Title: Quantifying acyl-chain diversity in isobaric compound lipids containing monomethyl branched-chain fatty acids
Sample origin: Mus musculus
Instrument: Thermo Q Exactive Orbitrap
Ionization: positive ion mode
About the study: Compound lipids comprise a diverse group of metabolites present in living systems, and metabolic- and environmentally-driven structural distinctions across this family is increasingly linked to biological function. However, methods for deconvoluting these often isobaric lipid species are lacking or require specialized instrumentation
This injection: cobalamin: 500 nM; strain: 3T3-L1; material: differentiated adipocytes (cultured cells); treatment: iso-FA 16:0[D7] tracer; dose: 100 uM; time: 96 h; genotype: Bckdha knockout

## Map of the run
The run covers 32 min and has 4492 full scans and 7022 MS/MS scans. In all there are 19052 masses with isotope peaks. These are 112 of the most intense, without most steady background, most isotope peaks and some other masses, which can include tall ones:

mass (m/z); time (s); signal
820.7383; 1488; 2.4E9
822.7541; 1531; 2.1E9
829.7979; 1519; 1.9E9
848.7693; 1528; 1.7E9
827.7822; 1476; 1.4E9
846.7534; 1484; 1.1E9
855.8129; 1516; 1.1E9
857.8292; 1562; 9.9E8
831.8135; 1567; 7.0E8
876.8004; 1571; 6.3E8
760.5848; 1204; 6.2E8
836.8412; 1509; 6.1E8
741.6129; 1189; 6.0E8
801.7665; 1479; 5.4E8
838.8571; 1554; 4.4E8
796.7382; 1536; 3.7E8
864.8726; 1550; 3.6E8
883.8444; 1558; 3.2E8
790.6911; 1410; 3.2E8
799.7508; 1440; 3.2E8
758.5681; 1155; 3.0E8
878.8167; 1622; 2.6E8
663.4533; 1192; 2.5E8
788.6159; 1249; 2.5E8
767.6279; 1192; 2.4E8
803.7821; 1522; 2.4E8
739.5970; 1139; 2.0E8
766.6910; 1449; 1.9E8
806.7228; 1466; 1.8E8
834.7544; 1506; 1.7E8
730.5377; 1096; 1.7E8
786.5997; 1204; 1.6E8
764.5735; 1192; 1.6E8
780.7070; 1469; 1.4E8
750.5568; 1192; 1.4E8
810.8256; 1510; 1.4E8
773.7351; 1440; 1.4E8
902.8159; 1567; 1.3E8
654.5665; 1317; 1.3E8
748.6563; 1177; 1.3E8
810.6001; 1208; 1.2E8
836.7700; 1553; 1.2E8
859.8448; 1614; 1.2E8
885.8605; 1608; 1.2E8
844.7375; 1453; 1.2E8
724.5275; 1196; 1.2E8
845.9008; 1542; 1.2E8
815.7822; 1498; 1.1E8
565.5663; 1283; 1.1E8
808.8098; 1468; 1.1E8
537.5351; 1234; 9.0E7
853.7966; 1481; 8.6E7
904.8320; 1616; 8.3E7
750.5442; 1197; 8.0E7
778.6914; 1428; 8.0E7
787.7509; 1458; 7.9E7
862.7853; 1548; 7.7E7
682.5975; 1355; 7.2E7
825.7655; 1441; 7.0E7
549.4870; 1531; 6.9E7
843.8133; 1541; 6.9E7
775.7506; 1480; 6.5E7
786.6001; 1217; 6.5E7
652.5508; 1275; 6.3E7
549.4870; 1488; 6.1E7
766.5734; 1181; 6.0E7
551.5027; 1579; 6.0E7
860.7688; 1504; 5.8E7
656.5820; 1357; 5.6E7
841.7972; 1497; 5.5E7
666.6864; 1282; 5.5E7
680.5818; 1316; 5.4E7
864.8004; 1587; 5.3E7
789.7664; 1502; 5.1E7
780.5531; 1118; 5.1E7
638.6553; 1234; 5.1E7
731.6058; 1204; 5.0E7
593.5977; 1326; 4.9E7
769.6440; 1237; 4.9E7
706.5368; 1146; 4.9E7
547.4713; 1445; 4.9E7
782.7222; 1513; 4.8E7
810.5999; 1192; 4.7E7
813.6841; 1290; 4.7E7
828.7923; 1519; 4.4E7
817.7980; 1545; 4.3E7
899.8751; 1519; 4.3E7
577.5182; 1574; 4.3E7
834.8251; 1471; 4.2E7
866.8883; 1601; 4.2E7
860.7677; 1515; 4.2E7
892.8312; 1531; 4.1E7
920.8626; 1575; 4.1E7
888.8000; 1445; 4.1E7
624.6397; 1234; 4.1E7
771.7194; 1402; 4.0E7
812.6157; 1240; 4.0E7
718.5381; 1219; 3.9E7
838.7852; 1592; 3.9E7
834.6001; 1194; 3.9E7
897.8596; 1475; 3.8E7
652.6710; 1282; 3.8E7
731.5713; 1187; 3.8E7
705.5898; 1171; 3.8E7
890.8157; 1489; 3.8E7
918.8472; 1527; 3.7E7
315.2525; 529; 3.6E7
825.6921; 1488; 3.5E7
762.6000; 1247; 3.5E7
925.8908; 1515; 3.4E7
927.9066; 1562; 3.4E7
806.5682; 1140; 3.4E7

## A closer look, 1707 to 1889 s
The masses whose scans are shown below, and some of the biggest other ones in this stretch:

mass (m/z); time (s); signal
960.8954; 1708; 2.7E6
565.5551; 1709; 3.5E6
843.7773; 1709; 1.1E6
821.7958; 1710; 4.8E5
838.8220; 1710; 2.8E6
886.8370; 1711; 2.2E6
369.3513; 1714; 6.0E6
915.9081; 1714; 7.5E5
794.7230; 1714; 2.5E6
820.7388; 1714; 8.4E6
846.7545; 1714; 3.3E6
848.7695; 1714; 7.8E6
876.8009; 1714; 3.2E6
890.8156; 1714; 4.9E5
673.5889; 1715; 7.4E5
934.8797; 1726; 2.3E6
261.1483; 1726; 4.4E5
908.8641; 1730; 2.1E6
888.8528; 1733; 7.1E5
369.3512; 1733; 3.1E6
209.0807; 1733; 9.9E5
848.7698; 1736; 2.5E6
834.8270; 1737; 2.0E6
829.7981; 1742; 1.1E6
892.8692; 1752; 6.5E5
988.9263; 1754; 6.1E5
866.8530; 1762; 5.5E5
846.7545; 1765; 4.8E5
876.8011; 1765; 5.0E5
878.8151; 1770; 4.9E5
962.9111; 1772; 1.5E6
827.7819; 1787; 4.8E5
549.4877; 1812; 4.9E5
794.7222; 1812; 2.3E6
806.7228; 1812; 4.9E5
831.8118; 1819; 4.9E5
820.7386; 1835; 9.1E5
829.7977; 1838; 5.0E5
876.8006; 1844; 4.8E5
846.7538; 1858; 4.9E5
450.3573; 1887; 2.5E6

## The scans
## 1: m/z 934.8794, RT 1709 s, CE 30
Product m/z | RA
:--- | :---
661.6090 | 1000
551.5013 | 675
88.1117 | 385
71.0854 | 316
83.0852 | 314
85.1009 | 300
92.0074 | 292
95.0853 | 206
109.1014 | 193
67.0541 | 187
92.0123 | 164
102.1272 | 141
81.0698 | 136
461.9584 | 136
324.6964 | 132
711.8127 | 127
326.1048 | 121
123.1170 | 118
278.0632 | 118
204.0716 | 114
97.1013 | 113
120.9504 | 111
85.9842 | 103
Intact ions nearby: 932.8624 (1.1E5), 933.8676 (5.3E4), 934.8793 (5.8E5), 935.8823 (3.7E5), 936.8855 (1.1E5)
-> The ion is C59H116NO6+. Confidence 1.00. Likely class: Glycerolipids.
Peak assignments:
- 67.0541 = C5H7+
- 71.0854 = C5H11+
- 81.0698 = C6H9+
- 83.0852 = C6H11+
- 85.1009 = C6H13+
- 95.0853 = C7H11+
- 97.1013 = C7H13+
- 109.1014 = C8H13+
- 123.1170 = C9H15+
- 551.5013 = C35H67O4+
- 661.6090 = C43H81O4+

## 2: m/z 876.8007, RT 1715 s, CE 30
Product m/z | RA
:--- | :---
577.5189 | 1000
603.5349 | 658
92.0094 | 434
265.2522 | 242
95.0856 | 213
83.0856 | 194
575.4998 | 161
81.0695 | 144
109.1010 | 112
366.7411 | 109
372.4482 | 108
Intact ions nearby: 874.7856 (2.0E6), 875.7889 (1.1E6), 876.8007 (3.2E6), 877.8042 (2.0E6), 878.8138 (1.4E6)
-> [M+NH4]+ of TG 52:2, C55H102O6 (rule-based lipid annotation).
Peak assignments:
- 81.0695 = C6H9+
- 83.0856 = C6H11+
- 95.0856 = C7H11+
- 109.1010 = C8H13+
- 265.2522 = C18H33O+
- 577.5189 = C37H69O4+
- 603.5349 = C39H71O4+

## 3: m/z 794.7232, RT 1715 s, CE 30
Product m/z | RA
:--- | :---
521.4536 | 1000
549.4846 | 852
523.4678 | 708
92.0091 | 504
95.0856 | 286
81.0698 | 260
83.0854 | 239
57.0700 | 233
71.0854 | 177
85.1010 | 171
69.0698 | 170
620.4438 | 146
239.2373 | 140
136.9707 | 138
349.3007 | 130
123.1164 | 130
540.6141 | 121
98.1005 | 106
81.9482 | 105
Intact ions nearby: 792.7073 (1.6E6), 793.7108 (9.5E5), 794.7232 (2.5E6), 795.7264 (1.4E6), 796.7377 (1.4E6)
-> [M+NH4]+ of TG 46:1, C49H92O6 (rule-based lipid annotation). Only the total of carbons and double bonds is known.
Peak assignments:
- 57.0700 = C4H9+
- 69.0698 = C5H9+
- 71.0854 = C5H11+
- 81.0698 = C6H9+
- 83.0854 = C6H11+
- 85.1010 = C6H13+
- 95.0856 = C7H11+
- 123.1164 = C9H15+
- 239.2373 = C16H31O+
- 521.4536 = C33H61O4+
- 549.4846 = C35H65O4+

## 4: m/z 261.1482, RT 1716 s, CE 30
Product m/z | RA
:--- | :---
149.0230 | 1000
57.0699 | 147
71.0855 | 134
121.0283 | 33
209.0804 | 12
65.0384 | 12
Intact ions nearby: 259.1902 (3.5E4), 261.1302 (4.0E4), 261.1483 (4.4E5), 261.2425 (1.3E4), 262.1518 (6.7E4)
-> The ion is C16H21O3+. Confidence 1.00.
Peak assignments:
- 57.0699 = C4H9+
- 71.0855 = C5H11+
- 149.0230 = C8H5O3+

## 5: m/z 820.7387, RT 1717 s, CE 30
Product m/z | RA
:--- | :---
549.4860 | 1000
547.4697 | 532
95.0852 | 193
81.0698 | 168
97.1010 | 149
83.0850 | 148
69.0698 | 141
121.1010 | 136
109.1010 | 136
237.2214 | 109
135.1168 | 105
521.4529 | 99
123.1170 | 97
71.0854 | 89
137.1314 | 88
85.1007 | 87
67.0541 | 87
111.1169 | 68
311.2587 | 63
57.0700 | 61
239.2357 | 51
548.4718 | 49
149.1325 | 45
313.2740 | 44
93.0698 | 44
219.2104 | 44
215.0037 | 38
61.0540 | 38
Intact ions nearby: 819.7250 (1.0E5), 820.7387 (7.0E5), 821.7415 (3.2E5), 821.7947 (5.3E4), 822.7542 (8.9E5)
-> [M+NH4]+ of TG 48:2, C51H94O6 (rule-based lipid annotation). Only the total of carbons and double bonds is known.
Peak assignments:
- 57.0700 = C4H9+
- 67.0541 = C5H7+
- 69.0698 = C5H9+
- 71.0854 = C5H11+
- 81.0698 = C6H9+
- 83.0850 = C6H11+
- 85.1007 = C6H13+
- 93.0698 = C7H9+
- 95.0852 = C7H11+
- 97.1010 = C7H13+
- 109.1010 = C8H13+
- 111.1169 = C8H15+
- 121.1010 = C9H13+
- 123.1170 = C9H15+
- 135.1168 = C10H15+
- 137.1314 = C10H17+
- 149.1325 = C11H17+
- 219.2104 = C16H27+
- 237.2214 = C16H29O+
- 239.2357 = C16H31O+
- 313.2740 = C19H37O3+
- 547.4697 = C35H63O4+
- 549.4860 = C35H65O4+

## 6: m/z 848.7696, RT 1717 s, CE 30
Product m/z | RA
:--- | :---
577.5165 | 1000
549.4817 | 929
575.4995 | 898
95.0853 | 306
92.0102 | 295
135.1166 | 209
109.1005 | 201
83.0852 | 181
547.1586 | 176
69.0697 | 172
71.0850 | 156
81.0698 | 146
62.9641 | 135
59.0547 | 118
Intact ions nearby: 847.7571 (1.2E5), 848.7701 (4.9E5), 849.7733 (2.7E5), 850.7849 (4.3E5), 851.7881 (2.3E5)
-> Ion formula probably C53H102NO6+.
Peak assignments:
- 69.0697 = C5H9+
- 71.0850 = C5H11+
- 81.0698 = C6H9+
- 83.0852 = C6H11+
- 95.0853 = C7H11+
- 109.1005 = C8H13+
- 135.1166 = C10H15+
- 577.5165 = C37H69O4+

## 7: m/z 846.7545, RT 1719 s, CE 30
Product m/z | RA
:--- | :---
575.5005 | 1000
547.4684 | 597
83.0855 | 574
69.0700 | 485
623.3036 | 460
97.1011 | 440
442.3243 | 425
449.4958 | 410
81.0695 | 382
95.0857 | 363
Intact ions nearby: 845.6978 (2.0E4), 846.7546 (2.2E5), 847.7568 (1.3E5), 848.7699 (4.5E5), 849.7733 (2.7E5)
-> The ion is C53H100NO6+. Confidence 0.98. Likely class: Glycerolipids.
Peak assignments:
- 69.0700 = C5H9+
- 81.0695 = C6H9+
- 83.0855 = C6H11+
- 95.0857 = C7H11+
- 97.1011 = C7H13+
- 575.5005 = C37H67O4+

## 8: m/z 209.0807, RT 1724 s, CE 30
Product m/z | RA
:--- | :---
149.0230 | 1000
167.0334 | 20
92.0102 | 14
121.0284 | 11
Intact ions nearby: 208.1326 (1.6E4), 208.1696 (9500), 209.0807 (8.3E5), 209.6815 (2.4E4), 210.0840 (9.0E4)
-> C11H13O4+; most likely C11H12O4 as [M+H]+. No structure assigned. Confidence 1.00. Likely class: Benzene and substituted derivatives.
Chance of each structure for C11H12O4 [M+H]+:
- 2-propoxycarbonylbenzoic acid, CCCOC(=O)c1ccccc1C(=O)O (0.27)
- other (0.73)
Peak assignments:
- 149.0230 = C8H5O3+ (loss of C3H8O)

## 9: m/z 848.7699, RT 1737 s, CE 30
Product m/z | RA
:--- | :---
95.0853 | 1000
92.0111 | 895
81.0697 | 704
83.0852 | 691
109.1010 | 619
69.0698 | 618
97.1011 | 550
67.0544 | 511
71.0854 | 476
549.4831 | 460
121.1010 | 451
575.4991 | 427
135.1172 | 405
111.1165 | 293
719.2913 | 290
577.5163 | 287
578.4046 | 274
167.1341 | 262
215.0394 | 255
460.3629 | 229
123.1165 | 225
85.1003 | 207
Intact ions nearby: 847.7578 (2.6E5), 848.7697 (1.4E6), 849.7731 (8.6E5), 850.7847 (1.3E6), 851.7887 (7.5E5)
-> The ion is C53H102NO6+. Confidence 1.00.
Peak assignments:
- 67.0544 = C5H7+
- 69.0698 = C5H9+
- 71.0854 = C5H11+
- 81.0697 = C6H9+
- 83.0852 = C6H11+
- 85.1003 = C6H13+
- 95.0853 = C7H11+
- 97.1011 = C7H13+
- 109.1010 = C8H13+
- 111.1165 = C8H15+
- 121.1010 = C9H13+
- 123.1165 = C9H15+
- 135.1172 = C10H15+
- 460.3629 = C25H50NO6+
- 577.5163 = C37H69O4+

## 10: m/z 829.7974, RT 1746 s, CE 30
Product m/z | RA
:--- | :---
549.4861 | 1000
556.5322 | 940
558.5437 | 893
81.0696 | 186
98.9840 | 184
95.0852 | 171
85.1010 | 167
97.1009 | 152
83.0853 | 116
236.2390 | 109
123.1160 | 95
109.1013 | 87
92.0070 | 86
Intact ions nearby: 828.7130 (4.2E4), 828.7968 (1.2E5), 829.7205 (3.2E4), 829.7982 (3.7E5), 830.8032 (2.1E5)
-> Small ions: 123.1160 C9H15+, 109.1013 C8H13+, 97.1009 C7H13+, 95.0852 C7H11+, 85.1010 C6H13+, 83.0853 C6H11+, 81.0696 C6H9+.

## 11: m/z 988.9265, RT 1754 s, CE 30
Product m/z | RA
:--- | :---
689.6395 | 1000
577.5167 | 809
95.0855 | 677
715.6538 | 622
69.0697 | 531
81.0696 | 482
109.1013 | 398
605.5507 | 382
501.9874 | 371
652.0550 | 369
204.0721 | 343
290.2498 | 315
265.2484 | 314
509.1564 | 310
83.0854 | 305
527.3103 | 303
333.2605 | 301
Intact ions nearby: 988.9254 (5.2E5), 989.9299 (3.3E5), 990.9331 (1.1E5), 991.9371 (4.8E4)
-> Level 3: TG 60:2 | C63H118O6 | [M+NH4]+. Sum composition; the individual chains are not resolved.
Peak assignments:
- 69.0697 = C5H9+
- 81.0696 = C6H9+
- 83.0854 = C6H11+
- 95.0855 = C7H11+
- 109.1013 = C8H13+
- 577.5167 = C37H69O4+
- 605.5507 = C39H73O4+

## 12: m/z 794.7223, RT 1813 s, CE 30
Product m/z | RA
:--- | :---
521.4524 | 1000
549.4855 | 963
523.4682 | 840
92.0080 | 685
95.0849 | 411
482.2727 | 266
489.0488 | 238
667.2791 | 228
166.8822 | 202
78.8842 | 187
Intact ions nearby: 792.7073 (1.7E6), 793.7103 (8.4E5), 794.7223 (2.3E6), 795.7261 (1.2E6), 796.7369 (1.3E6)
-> triacylglycerol; TG 46:1; C49H92O6; [M+NH4]+. Only the total of carbons and double bonds is known.
Peak assignments:
- 95.0849 = C7H11+
- 549.4855 = C35H65O4+

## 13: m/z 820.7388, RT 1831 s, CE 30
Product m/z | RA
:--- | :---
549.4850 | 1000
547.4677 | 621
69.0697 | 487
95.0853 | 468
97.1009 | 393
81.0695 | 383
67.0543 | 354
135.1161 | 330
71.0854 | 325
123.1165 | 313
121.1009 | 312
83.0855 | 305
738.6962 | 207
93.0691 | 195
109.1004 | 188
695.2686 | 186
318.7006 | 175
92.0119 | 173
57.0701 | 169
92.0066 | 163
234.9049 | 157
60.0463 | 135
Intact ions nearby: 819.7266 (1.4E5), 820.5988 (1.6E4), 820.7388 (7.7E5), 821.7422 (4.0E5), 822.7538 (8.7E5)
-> The ion is C51H98NO6+. Confidence 1.00. Likely class: Glycerolipids.
Peak assignments:
- 57.0701 = C4H9+
- 67.0543 = C5H7+
- 69.0697 = C5H9+
- 71.0854 = C5H11+
- 81.0695 = C6H9+
- 83.0855 = C6H11+
- 93.0691 = C7H9+
- 95.0853 = C7H11+
- 97.1009 = C7H13+
- 109.1004 = C8H13+
- 121.1009 = C9H13+
- 123.1165 = C9H15+
- 135.1161 = C10H15+
- 549.4850 = C35H65O4+
- 738.6962 = C46H92NO5+ (loss of C5H6O)

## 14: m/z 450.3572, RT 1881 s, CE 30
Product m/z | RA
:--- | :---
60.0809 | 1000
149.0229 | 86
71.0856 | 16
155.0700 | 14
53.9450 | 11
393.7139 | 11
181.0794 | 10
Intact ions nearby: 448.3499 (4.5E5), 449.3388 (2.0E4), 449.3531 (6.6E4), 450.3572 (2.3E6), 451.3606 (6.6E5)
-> The ion is C27H48NO4+. A better scan would help confirm this. Confidence 0.92.
Peak assignments:
- 60.0809 = C3H10N+
- 149.0229 = C8H5O3+

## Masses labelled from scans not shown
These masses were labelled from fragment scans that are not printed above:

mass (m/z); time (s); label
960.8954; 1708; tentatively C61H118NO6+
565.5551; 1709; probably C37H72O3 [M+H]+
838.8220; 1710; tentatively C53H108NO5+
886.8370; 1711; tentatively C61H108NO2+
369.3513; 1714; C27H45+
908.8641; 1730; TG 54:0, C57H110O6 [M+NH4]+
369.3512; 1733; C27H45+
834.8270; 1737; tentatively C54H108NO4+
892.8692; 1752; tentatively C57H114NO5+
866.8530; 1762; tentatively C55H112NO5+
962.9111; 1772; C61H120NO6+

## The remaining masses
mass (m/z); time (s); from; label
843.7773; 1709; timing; probably [M+Na]+ of the molecule that gives 838.8220 (tentatively C53H104O5)
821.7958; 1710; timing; probably [M+H]+ of the molecule that gives 838.8220 (tentatively C53H104O5)
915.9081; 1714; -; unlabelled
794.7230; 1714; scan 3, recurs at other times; TG 46:1, C49H92O6 [M+NH4]+ (perhaps background, or a peak's tail)
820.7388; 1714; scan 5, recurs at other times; TG 48:2, C51H94O6 [M+NH4]+ (perhaps background, or a peak's tail)
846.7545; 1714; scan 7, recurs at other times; C53H100NO6+ (perhaps background, or a peak's tail)
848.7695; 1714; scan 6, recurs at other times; tentatively C53H102NO6+ (perhaps background, or a peak's tail)
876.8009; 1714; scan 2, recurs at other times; TG 52:2, C55H102O6 [M+NH4]+ (perhaps background, or a peak's tail)
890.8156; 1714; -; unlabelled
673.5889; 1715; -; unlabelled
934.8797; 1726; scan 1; C59H116NO6+
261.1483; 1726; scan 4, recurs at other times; C16H21O3+ (perhaps background, or a peak's tail)
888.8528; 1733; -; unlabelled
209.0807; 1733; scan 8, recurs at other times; probably C11H12O4 [M+H]+ (perhaps background, or a peak's tail)
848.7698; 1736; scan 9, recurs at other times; C53H102NO6+ (perhaps background, or a peak's tail)
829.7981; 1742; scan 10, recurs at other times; unlabelled (perhaps background, or a peak's tail)
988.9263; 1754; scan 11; TG 60:2, C63H118O6 [M+NH4]+
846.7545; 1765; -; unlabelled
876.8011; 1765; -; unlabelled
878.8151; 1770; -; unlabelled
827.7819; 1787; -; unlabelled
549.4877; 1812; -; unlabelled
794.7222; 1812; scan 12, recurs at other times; TG 46:1, C49H92O6 [M+NH4]+ (perhaps background, or a peak's tail)
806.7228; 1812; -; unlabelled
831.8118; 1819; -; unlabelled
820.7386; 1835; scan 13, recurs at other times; C51H98NO6+ (perhaps background, or a peak's tail)
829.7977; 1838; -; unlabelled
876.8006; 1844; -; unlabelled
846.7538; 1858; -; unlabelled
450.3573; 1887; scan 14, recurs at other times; probably C27H48NO4+ (perhaps background, or a peak's tail)

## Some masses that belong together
- At 1710 s, 3 masses probably come from one molecule, C53H104O5: 838.8220 [M+NH4]+, 821.7958 [M+H]+ and 843.7773 [M+Na]+.